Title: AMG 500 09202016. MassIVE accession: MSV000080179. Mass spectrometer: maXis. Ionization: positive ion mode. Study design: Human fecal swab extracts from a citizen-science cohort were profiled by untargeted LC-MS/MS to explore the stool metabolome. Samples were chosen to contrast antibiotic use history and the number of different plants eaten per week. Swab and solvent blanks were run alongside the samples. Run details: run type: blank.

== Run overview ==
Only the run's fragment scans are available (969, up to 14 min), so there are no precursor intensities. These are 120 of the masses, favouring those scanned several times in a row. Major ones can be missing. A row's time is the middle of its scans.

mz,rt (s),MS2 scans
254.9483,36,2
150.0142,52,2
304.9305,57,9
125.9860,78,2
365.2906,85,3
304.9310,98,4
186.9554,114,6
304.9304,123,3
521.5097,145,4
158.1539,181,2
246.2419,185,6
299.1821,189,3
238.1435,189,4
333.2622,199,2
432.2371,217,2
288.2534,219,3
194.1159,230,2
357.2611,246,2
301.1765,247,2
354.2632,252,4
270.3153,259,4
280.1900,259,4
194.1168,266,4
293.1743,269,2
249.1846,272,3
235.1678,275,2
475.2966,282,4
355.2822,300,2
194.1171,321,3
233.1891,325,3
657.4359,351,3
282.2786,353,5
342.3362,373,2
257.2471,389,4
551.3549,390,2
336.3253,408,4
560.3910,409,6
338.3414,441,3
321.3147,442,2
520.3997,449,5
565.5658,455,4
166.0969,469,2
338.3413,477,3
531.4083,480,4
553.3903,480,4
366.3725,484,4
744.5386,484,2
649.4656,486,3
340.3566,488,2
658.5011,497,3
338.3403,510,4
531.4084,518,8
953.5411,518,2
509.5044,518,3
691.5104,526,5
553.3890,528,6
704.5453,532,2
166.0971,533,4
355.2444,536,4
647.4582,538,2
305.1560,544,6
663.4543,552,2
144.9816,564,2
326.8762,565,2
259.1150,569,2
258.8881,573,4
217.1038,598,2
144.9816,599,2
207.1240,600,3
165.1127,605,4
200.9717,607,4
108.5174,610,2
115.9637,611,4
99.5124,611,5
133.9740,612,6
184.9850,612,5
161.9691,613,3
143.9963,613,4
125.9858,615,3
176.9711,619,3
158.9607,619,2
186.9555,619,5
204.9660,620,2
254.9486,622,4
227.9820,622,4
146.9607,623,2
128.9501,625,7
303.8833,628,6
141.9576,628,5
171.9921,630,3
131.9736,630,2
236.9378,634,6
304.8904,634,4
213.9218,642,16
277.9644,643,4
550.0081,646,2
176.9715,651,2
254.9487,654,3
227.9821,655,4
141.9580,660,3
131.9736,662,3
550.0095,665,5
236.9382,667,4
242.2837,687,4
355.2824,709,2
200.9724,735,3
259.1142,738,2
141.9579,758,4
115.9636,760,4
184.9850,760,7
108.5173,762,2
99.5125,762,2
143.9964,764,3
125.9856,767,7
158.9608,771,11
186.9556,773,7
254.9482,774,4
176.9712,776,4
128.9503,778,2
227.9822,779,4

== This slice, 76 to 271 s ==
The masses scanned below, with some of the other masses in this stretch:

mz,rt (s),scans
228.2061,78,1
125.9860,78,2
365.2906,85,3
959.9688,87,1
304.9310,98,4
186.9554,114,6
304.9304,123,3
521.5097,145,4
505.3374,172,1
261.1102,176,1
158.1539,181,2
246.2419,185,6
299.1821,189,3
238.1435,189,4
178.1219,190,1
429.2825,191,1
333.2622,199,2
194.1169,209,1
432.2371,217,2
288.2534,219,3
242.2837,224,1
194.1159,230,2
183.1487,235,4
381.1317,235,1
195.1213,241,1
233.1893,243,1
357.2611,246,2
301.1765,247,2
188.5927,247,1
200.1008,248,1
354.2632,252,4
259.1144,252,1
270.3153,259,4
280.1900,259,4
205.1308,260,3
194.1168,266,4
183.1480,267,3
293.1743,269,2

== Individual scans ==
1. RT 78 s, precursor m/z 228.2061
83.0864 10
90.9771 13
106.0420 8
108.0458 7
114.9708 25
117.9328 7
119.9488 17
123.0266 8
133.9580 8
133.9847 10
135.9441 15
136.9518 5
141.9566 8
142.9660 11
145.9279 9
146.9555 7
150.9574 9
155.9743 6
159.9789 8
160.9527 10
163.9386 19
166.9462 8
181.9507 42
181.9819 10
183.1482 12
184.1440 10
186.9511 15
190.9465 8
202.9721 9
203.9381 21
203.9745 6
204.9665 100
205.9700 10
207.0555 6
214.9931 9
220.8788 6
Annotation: Losses from the precursor: C2H7N to 183.1482. No confident formula. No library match.

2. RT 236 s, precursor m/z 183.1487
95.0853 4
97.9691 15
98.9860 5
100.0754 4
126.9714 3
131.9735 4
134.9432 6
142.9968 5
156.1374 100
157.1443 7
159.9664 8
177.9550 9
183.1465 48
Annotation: Ion C10H19N2O+, likely [M+H]+ of C10H18N2O; structure open. This scan alone may not settle the call. (p = 0.86).
Fragment ions: 100.0754 = C5H10NO+ | 156.1374 = C9H18NO+

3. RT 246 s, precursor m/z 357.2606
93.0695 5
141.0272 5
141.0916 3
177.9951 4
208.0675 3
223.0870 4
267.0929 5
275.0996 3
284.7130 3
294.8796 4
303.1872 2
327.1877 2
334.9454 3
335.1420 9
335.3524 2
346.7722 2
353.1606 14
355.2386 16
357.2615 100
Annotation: Ion formula probably C18H38NaO5+. This ion alone may not settle the call.

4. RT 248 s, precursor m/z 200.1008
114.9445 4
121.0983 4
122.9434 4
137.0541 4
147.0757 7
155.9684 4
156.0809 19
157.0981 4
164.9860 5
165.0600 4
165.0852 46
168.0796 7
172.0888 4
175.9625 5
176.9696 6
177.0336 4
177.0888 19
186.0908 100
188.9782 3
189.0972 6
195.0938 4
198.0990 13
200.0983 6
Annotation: No confident formula. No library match.

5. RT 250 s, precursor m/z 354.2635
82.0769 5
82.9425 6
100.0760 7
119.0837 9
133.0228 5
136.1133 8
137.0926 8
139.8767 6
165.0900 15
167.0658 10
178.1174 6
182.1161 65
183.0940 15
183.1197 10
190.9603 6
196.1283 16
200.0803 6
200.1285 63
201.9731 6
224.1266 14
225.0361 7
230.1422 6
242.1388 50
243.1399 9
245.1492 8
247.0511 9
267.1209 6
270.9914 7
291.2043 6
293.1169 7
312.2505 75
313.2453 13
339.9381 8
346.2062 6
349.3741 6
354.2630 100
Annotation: Composition C20H36NO4+; not identified further. (p = 0.97).
Fragment ions: 100.0760 = C5H10NO+ | 165.0900 = C10H13O2+ | 182.1161 = C10H16NO2+ | 200.1285 = C10H18NO3+ | 224.1266 = C12H18NO3+ | 242.1388 = C12H20NO4+ | 354.2630 = C20H36NO4+ (precursor)

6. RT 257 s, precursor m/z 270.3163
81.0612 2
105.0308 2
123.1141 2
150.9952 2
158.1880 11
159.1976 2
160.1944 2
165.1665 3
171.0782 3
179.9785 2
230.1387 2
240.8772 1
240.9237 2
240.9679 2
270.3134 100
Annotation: Composition C18H40N+; not identified further. This scan alone may not settle the call.

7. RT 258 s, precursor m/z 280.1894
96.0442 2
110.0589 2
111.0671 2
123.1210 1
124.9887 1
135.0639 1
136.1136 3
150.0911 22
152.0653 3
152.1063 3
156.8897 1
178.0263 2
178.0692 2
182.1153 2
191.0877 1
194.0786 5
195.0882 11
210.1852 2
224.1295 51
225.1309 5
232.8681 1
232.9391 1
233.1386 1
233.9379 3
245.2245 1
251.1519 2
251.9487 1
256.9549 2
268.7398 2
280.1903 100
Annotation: Composition C16H26NO3+; not identified further. This scan alone may not settle the call.

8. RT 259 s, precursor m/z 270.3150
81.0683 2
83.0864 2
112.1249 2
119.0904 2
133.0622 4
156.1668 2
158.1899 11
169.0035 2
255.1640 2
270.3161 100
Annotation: Ion formula probably C18H40N+. (p = 0.87).
Fragment ions: 83.0864 = C6H11+ | 158.1899 = C10H24N+ | 270.3161 = C18H40N+ (precursor)

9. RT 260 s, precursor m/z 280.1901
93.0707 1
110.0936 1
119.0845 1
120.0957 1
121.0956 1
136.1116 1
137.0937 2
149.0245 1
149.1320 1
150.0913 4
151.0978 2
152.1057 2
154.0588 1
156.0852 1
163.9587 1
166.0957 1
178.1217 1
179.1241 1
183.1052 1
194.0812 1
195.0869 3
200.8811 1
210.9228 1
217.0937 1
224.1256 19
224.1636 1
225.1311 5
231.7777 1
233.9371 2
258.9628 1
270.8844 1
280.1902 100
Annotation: Composition C16H26NO3+; not identified further. This scan alone may not settle the call.

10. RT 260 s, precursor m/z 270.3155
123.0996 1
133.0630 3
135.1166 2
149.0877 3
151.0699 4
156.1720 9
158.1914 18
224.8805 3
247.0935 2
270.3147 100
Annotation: Composition C18H40N+; not identified further.

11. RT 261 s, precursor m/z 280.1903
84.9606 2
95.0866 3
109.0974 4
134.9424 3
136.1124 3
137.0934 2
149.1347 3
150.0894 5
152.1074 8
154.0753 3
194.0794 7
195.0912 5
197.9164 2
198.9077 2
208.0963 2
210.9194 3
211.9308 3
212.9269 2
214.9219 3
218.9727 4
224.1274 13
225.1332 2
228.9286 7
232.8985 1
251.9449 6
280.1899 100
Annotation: Ion C16H26NO3+, likely [M+H]+ of C16H25NO3; structure open.

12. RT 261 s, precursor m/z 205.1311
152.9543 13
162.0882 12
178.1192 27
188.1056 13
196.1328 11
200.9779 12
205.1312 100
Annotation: Ion formula probably C10H18N2NaO+.

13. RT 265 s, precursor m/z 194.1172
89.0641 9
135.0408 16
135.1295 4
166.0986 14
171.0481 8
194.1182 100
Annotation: Ion formula probably C11H16NO2+.

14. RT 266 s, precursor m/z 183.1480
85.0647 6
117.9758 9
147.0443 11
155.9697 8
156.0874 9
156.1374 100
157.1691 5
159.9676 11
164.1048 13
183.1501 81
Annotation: Ion C10H19N2O+, likely [M+H]+ of C10H18N2O; structure open. This scan alone may not settle the call. (p = 0.75).
Fragment ions: 85.0647 = C5H9O+ | 156.1374 = C9H18NO+ | 183.1501 = C10H19N2O+ (precursor)

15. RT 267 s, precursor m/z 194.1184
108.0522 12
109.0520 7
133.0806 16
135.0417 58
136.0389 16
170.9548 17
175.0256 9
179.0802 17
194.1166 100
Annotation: Composition C11H16NO2+; not identified further. This scan alone may not settle the call.

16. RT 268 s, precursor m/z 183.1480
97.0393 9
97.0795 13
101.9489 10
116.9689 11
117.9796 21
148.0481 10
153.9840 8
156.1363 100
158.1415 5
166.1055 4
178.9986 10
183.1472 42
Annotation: Ion formula probably C10H19N2O+. This scan alone may not settle the call. Much of the strong signal is not assigned to this ion.

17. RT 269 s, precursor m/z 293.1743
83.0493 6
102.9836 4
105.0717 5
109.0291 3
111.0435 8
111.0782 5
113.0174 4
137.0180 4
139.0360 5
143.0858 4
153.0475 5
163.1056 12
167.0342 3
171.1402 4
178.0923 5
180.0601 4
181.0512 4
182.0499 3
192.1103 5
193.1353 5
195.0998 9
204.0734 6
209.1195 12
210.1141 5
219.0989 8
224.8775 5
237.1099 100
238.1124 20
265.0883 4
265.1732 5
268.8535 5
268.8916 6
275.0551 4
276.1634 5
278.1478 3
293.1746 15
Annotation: Ion formula probably C17H25O4+. This scan alone may not settle the call.

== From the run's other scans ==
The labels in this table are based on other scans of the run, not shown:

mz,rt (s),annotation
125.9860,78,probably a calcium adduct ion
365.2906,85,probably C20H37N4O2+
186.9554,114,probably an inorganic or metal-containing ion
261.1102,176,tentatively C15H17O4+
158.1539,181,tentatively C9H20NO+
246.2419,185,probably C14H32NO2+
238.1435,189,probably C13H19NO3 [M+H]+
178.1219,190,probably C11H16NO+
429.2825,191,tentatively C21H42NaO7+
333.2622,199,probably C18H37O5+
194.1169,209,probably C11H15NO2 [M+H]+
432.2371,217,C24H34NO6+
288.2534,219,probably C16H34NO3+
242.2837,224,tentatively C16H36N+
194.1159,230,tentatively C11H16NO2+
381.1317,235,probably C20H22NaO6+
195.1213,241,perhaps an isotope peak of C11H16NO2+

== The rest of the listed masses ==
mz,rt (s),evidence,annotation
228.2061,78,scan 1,unlabelled
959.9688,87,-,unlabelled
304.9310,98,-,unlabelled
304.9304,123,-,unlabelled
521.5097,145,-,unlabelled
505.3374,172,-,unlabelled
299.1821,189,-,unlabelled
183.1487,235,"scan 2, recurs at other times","probably C10H18N2O [M+H]+ (perhaps background, or a peak's tail)"
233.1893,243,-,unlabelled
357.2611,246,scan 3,tentatively C18H38NaO5+
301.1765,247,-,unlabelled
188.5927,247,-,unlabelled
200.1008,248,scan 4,unlabelled
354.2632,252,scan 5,C20H36NO4+
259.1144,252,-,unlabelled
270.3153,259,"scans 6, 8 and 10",probably C18H40N+
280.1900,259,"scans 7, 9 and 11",probably C16H25NO3 [M+H]+
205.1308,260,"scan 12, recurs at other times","tentatively C10H18N2NaO+ (perhaps background, or a peak's tail)"
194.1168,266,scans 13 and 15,tentatively C11H16NO2+
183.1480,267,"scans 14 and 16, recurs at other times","probably C10H18N2O [M+H]+ (perhaps background, or a peak's tail)"
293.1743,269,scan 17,tentatively C17H25O4+